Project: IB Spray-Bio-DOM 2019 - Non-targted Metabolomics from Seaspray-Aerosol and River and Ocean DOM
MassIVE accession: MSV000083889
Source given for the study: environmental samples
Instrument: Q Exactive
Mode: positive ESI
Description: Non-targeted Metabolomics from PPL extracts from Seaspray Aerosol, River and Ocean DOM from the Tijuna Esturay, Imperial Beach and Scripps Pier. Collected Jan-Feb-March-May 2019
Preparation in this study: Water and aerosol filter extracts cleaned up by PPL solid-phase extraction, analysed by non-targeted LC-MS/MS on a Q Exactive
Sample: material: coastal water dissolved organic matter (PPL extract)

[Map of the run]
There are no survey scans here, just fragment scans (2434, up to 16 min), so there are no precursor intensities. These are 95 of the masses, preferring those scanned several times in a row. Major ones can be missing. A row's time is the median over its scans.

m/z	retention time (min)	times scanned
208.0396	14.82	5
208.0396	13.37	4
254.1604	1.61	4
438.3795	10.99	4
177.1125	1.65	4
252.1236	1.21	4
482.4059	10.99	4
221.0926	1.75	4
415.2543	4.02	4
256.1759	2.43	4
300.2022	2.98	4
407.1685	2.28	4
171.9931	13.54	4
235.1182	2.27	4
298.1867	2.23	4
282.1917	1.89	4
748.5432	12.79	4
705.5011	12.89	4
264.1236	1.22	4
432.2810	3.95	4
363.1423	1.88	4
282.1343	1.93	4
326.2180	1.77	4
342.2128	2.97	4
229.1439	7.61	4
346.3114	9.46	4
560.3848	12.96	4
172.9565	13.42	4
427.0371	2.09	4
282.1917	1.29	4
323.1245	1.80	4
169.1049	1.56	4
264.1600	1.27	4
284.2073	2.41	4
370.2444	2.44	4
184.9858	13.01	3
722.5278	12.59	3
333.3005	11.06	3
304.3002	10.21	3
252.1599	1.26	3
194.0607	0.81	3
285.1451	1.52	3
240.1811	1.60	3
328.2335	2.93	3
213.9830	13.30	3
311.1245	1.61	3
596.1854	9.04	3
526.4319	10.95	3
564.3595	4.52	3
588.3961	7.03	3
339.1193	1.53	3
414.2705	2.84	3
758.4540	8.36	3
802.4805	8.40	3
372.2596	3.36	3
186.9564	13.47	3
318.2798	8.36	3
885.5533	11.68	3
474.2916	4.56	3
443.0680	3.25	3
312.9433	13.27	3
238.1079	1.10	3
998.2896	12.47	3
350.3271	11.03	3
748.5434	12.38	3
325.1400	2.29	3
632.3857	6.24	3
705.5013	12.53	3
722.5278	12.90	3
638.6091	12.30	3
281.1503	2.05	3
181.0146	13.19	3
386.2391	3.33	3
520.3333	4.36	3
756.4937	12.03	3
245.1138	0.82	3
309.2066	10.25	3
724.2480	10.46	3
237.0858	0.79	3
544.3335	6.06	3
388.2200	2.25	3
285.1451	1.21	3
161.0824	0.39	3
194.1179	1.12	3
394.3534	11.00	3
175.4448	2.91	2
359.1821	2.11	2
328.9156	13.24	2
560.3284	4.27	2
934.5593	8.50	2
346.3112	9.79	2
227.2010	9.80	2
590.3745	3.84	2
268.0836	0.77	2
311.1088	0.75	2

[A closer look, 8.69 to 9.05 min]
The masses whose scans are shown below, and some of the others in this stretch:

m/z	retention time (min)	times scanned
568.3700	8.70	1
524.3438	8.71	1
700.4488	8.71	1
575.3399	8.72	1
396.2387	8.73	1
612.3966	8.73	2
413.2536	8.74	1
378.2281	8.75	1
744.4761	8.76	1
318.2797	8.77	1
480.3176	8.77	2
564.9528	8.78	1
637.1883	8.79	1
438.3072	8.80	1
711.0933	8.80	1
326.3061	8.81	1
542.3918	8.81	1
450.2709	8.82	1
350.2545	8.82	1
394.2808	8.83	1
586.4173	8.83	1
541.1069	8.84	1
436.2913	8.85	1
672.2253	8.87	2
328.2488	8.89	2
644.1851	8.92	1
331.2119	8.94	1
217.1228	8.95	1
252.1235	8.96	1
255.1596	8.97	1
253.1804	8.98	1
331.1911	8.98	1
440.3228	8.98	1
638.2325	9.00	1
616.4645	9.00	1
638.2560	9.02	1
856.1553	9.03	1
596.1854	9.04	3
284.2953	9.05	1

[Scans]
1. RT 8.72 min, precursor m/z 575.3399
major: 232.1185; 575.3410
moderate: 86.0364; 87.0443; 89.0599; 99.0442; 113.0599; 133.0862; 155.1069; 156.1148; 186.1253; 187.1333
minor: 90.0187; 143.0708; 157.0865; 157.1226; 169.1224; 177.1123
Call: Low-mass fragments fit 157.1226 C9H17O2+, 155.1069 C9H15O2+, 143.0708 C7H11O3+, 113.0599 C6H9O2+, 99.0442 C5H7O2+, 89.0599 C4H9O2+, 87.0443 C4H7O2+.

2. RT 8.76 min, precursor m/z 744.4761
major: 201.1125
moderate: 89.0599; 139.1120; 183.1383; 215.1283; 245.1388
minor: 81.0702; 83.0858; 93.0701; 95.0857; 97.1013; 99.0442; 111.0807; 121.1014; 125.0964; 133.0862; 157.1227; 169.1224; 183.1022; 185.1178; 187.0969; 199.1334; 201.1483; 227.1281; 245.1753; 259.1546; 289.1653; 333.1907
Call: Low-mass fragments fit 139.1120 C9H15O+, 121.1014 C9H13+, 99.0442 C5H7O2+, 95.0857 C7H11+, 93.0701 C7H9+, 89.0599 C4H9O2+, 83.0858 C6H11+, 81.0702 C6H9+. Candidate ion formulas, none certain: C35H70NO15+, score 0.47.

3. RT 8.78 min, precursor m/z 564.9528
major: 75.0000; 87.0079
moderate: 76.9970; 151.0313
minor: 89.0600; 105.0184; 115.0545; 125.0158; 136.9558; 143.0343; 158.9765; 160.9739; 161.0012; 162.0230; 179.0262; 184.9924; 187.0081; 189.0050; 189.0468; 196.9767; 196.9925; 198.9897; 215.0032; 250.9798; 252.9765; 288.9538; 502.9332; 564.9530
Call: Low-mass fragments fit 115.0545 C9H7+, 89.0600 C4H9O2+, 87.0079 C3H3O3+.

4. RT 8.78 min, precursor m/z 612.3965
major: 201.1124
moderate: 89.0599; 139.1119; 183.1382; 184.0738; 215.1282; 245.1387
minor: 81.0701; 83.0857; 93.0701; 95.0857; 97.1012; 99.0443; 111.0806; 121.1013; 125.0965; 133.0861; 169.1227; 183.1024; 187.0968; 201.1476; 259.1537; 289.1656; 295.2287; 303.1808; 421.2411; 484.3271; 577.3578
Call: Tentative composition C29H58NO12+. Confidence 0.56.
Assigned peaks:
  577.3578 = C29H53O11+ (H2O + NH3 lost)
  484.3271 = C26H46NO7+
  303.1808 = C15H27O6+
  289.1656 = C14H25O6+
  259.1537 = C13H23O5+
  245.1387 = C12H21O5+
  215.1282 = C11H19O4+
  201.1124 = C10H17O4+
  187.0968 = C9H15O4+
  183.1382 = C11H19O2+
  183.1024 = C10H15O3+
  169.1227 = C10H17O2+
  139.1119 = C9H15O+
  125.0965 = C8H13O+
  121.1013 = C9H13+
  111.0806 = C7H11O+
  99.0443 = C5H7O2+
  97.1012 = C7H13+
  95.0857 = C7H11+
  93.0701 = C7H9+
  89.0599 = C4H9O2+
  83.0857 = C6H11+
  81.0701 = C6H9+

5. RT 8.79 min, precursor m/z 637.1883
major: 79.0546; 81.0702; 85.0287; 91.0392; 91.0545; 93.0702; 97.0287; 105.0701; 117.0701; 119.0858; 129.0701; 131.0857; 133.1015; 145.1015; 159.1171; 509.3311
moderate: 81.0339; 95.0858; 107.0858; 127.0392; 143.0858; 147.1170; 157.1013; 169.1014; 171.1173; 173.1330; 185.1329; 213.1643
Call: Low-mass fragments fit 173.1330 C13H17+, 171.1173 C13H15+, 169.1014 C13H13+, 159.1171 C12H15+, 157.1013 C12H13+, 147.1170 C11H15+, 145.1015 C11H13+, 143.0858 C11H11+, 131.0857 C10H11+, 129.0701 C10H9+, 127.0392 C6H7O3+, 119.0858 C9H11+, 117.0701 C9H9+, 107.0858 C8H11+, 105.0701 C8H9+, 97.0287 C5H5O2+, 95.0858 C7H11+, 93.0702 C7H9+, 91.0545 C7H7+, 91.0392 C3H7O3+, 85.0287 C4H5O2+, 81.0702 C6H9+, 81.0339 C5H5O+, 79.0546 C6H7+.

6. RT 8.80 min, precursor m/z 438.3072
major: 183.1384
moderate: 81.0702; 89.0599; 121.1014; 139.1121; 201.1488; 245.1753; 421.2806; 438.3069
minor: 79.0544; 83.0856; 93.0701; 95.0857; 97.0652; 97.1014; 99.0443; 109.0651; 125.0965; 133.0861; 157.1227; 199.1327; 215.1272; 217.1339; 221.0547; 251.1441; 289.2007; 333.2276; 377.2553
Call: Ion C21H44NO8+, likely [M+NH4]+ of C21H40O8; structure open. Confidence 0.89.
Assigned peaks:
  438.3069 = precursor
  421.2806 = C21H41O8+ (NH3 lost)
  377.2553 = C19H37O7+ (C2H7NO lost)
  333.2276 = C17H33O6+
  289.2007 = C15H29O5+
  245.1753 = C13H25O4+
  215.1272 = C11H19O4+
  201.1488 = C11H21O3+
  199.1327 = C11H19O3+
  183.1384 = C11H19O2+
  139.1121 = C9H15O+
  121.1014 = C9H13+
  109.0651 = C7H9O+
  99.0443 = C5H7O2+
  97.0652 = C6H9O+
  95.0857 = C7H11+
  93.0701 = C7H9+
  89.0599 = C4H9O2+
  81.0702 = C6H9+
  79.0544 = C6H7+

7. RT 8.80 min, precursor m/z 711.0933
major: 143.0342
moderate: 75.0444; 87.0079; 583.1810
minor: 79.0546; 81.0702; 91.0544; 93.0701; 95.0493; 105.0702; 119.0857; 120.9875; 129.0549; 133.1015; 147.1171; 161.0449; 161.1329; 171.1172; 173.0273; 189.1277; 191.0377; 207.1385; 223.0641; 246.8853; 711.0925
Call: Low-mass fragments fit 161.0449 C6H9O5+, 147.1171 C11H15+, 143.0342 C6H7O4+, 129.0549 C6H9O3+, 87.0079 C3H3O3+, 75.0444 C3H7O2+.

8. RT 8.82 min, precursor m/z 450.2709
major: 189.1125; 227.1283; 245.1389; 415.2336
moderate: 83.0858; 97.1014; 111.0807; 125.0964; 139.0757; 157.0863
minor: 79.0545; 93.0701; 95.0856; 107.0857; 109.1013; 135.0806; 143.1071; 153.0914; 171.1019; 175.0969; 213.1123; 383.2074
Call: Tentative composition C21H40NO9+.
Assigned peaks:
  415.2336 = C21H35O8+ (H2O + NH3 lost)
  383.2074 = C20H31O7+
  245.1389 = C12H21O5+
  227.1283 = C12H19O4+
  213.1123 = C11H17O4+
  189.1125 = C9H17O4+
  175.0969 = C8H15O4+
  171.1019 = C9H15O3+
  157.0863 = C8H13O3+
  153.0914 = C9H13O2+
  143.1071 = C8H15O2+
  139.0757 = C8H11O2+
  135.0806 = C9H11O+
  125.0964 = C8H13O+
  111.0807 = C7H11O+
  107.0857 = C8H11+
  97.1014 = C7H13+
  83.0858 = C6H11+

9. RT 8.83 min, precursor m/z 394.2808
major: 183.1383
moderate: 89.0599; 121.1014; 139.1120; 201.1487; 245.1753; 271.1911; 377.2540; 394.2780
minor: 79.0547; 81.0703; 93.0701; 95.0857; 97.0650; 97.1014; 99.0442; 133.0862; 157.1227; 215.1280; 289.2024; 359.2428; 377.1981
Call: Ion C19H40NO7+, likely [M+NH4]+ of C19H36O7; structure open. Confidence 0.75.
Assigned peaks:
  394.2780 = precursor
  377.2540 = C19H37O7+ (NH3 lost)
  359.2428 = C19H35O6+ (H2O + NH3 lost)
  289.2024 = C15H29O5+
  245.1753 = C13H25O4+
  201.1487 = C11H21O3+
  183.1383 = C11H19O2+
  157.1227 = C9H17O2+
  139.1120 = C9H15O+
  121.1014 = C9H13+
  99.0442 = C5H7O2+
  97.1014 = C7H13+
  97.0650 = C6H9O+
  95.0857 = C7H11+
  93.0701 = C7H9+
  89.0599 = C4H9O2+
  81.0703 = C6H9+

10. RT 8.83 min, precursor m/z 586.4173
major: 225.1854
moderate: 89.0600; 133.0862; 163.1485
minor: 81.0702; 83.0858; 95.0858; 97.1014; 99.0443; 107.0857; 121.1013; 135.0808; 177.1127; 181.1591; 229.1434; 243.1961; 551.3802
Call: Ion C28H60NO11+, likely [M+NH4]+ of C28H56O11; structure open. Confidence 0.97. Class: Fatty Acyls.
Assigned peaks:
  551.3802 = C28H55O10+ (H2O + NH3 lost)
  243.1961 = C14H27O3+
  225.1854 = C14H25O2+
  181.1591 = C12H21O+
  177.1127 = C8H17O4+
  163.1485 = C12H19+
  135.0808 = C9H11O+
  121.1013 = C9H13+
  107.0857 = C8H11+
  95.0858 = C7H11+
  89.0600 = C4H9O2+
  83.0858 = C6H11+
  81.0702 = C6H9+

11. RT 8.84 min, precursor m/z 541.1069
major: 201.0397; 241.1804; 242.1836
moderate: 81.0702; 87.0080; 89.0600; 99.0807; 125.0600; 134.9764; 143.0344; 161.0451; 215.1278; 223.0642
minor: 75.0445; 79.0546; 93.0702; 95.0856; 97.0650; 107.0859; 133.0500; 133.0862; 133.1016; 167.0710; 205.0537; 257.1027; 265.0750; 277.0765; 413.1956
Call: Low-mass fragments fit 167.0710 C9H11O3+, 161.0451 C6H9O5+, 143.0344 C6H7O4+, 133.0500 C5H9O4+, 125.0600 C7H9O2+, 107.0859 C8H11+, 99.0807 C6H11O+, 97.0650 C6H9O+, 95.0856 C7H11+, 93.0702 C7H9+, 89.0600 C4H9O2+, 87.0080 C3H3O3+, 81.0702 C6H9+, 79.0546 C6H7+, 75.0445 C3H7O2+.

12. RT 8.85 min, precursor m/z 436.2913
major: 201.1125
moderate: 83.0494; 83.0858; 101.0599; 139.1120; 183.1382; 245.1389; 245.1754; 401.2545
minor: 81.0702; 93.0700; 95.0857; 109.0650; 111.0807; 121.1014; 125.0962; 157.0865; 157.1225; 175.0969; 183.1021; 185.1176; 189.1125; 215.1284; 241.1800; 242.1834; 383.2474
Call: Ion C21H42NO8+, likely [M+NH4]+ of C21H38O8; structure open. Confidence 0.99.
Assigned peaks:
  401.2545 = C21H37O7+ (H2O + NH3 lost)
  245.1754 = C13H25O4+
  245.1389 = C12H21O5+
  215.1284 = C11H19O4+
  201.1125 = C10H17O4+
  185.1176 = C10H17O3+
  183.1382 = C11H19O2+
  183.1021 = C10H15O3+
  175.0969 = C8H15O4+
  139.1120 = C9H15O+
  121.1014 = C9H13+
  111.0807 = C7H11O+
  101.0599 = C5H9O2+
  93.0700 = C7H9+
  83.0858 = C6H11+
  83.0494 = C5H7O+
  81.0702 = C6H9+

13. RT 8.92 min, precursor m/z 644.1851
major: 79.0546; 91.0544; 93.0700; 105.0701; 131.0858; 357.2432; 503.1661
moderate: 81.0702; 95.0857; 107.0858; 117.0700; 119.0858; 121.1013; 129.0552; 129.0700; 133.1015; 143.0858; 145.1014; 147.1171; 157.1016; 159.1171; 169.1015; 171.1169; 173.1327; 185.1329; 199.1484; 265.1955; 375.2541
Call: Precursor loses C2H8NO4P to 503.1661. Low-mass fragments fit 173.1327 C13H17+, 171.1169 C13H15+, 169.1015 C13H13+, 159.1171 C12H15+, 157.1016 C12H13+, 147.1171 C11H15+, 145.1014 C11H13+, 143.0858 C11H11+, 131.0858 C10H11+, 129.0700 C10H9+, 129.0552 C6H9O3+, 121.1013 C9H13+, 119.0858 C9H11+, 117.0700 C9H9+, 107.0858 C8H11+, 105.0701 C8H9+, 95.0857 C7H11+, 93.0700 C7H9+, 91.0544 C7H7+, 81.0702 C6H9+, 79.0546 C6H7+.

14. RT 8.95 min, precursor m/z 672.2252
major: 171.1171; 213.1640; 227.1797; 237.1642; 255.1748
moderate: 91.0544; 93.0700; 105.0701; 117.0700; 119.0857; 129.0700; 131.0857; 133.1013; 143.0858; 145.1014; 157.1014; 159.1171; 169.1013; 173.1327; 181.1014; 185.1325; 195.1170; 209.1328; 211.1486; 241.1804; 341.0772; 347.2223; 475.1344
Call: Low-mass fragments fit 173.1327 C13H17+, 171.1171 C13H15+, 169.1013 C13H13+, 159.1171 C12H15+, 157.1014 C12H13+, 145.1014 C11H13+, 143.0858 C11H11+, 131.0857 C10H11+, 129.0700 C10H9+, 119.0857 C9H11+, 117.0700 C9H9+, 105.0701 C8H9+, 93.0700 C7H9+, 91.0544 C7H7+. Candidate ion formulas, none certain: C28H38N3O16+, score 0.17.

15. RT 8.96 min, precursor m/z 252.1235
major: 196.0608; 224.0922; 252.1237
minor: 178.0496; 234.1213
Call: Likely CCOC(=O)c1cc(C(=O)OCC)c(C)nc1C (C13H17NO4, [M+H]+). Confidence 0.73. Class: Pyridines and derivatives.
Chance of each structure for C13H17NO4 [M+H]+:
  CCOC(=O)c1cc(C(=O)OCC)c(C)nc1C, p=73%
  diethyl 2-ethylpyridine-3,5-dicarboxylate, CCOC(=O)c1cnc(CC)c(C(=O)OCC)c1, p=8%
  none of these, p=19%
Assigned peaks:
  252.1237 = precursor
  224.0922 = C11H14NO4+ (C2H4 lost)
  196.0608 = C9H10NO4+ (C4H8 lost)
  178.0496 = C9H8NO3+ (C4H10O lost)

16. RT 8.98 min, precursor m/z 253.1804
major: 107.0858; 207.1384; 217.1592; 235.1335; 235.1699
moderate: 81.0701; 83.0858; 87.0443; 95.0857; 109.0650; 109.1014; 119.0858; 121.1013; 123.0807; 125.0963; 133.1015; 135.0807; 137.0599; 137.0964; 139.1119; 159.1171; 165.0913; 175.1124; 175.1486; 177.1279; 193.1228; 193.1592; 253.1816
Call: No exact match. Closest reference: 5-hydroxyculmorin, CC1(C)C(O)CCC2(C)C3C(O)CC2(C)C(O)C31 ([M+H-H2O]+ 237.1849), shifted by +15.9949 (+O). Ion formula C15H25O3+. The link is tentative.
Assigned peaks:
  253.1816 = precursor
  235.1699 = C15H23O2+ (H2O lost)
  217.1592 = C15H21O+ (2 H2O lost)
  193.1592 = C13H21O+ (C2H4O2 lost)
  193.1228 = C12H17O2+ (C3H8O lost)
  177.1279 = C12H17O+ (C3H8O2 lost)
  175.1486 = C13H19+ (C2H6O3 lost)
  175.1124 = C12H15O+
  165.0913 = C10H13O2+ (C5H12O lost)
  159.1171 = C12H15+
  139.1119 = C9H15O+
  137.0964 = C9H13O+
  135.0807 = C9H11O+
  125.0963 = C8H13O+
  123.0807 = C8H11O+
  121.1013 = C9H13+
  119.0858 = C9H11+
  109.1014 = C8H13+
  109.0650 = C7H9O+
  107.0858 = C8H11+
  95.0857 = C7H11+
  83.0858 = C6H11+
  81.0701 = C6H9+

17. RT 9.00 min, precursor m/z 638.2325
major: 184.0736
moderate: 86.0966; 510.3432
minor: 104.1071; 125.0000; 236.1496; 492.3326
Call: Low-mass fragments fit 104.1071 C5H14NO+, 86.0966 C5H12N+. Candidate ion formulas, none certain: C30H37N3NaO11+, score 0.19.

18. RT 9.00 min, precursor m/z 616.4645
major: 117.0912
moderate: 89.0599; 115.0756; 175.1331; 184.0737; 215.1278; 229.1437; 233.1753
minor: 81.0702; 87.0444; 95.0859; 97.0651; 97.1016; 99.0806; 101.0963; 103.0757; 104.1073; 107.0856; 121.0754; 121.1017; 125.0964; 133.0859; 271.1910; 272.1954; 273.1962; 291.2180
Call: [M+NH4]+ of C30H62O11; probably PPG (10), CC(O)COC(C)COC(C)COC(C)COC(C)COC(C)COC(C)COC(C)COC(C)COC(C)CO or a near isomer. Confidence 0.85. Class: Organooxygen compounds.
Chance of each structure for C30H62O11 [M+NH4]+:
  PPG (10), CC(O)COC(C)COC(C)COC(C)COC(C)COC(C)COC(C)COC(C)COC(C)COC(C)CO, p=45%
  CC(O)COC(C)COC(C)COC(C)COC(C)COCC(C)OCC(C)OCC(C)OCC(C)OCC(C)O, p=5%
  none of these, p=50%
Assigned peaks:
  271.1910 = C15H27O4+
  233.1753 = C12H25O4+
  229.1437 = C12H21O4+
  215.1278 = C11H19O4+
  175.1331 = C9H19O3+
  125.0964 = C8H13O+
  121.1017 = C9H13+
  117.0912 = C6H13O2+
  115.0756 = C6H11O2+
  103.0757 = C5H11O2+
  101.0963 = C6H13O+
  99.0806 = C6H11O+
  97.1016 = C7H13+
  97.0651 = C6H9O+
  95.0859 = C7H11+
  89.0599 = C4H9O2+
  87.0444 = C4H7O2+
  81.0702 = C6H9+

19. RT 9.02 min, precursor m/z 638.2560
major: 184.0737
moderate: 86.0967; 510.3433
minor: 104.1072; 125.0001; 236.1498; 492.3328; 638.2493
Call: Low-mass fragments fit 104.1072 C5H14NO+, 86.0967 C5H12N+.

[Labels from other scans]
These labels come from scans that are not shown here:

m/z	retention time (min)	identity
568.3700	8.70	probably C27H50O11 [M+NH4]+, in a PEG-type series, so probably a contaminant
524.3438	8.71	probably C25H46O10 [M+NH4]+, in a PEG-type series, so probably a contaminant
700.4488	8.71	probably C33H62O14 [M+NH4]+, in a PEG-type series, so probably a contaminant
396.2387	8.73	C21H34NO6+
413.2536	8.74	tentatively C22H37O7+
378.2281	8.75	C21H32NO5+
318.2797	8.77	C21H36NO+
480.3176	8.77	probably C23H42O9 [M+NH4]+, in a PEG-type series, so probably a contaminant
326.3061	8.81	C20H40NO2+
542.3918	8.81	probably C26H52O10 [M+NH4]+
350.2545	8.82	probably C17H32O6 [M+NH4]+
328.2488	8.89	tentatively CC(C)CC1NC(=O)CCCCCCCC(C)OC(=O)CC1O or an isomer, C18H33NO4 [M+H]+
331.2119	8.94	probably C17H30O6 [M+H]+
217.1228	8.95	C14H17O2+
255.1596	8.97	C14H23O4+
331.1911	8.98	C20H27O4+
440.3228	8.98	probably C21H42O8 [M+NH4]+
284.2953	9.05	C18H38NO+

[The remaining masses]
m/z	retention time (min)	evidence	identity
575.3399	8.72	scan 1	unknown
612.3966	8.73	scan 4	tentatively C29H58NO12+, in a PEG-type series, so probably a contaminant
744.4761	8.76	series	likely an ethoxylated polymer, in a series with steps of C2H4O
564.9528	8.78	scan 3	unknown
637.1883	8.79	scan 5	unknown
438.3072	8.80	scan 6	probably C21H40O8 [M+NH4]+
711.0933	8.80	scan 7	unknown
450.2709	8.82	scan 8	tentatively C21H40NO9+
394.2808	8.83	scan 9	probably C19H36O7 [M+NH4]+
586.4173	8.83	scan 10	probably C28H56O11 [M+NH4]+
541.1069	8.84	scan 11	unknown
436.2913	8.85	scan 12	probably C21H38O8 [M+NH4]+, in a PEG-type series, so probably a contaminant
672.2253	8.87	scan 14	unknown
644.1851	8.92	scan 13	unknown
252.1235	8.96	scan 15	likely CCOC(=O)c1cc(C(=O)OCC)c(C)nc1C, C13H17NO4 [M+H]+
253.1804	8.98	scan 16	C15H25O3+
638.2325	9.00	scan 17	unknown
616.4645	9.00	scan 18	likely PPG (10) or an isomer, C30H62O11 [M+NH4]+, usually a lab contaminant
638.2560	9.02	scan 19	unknown
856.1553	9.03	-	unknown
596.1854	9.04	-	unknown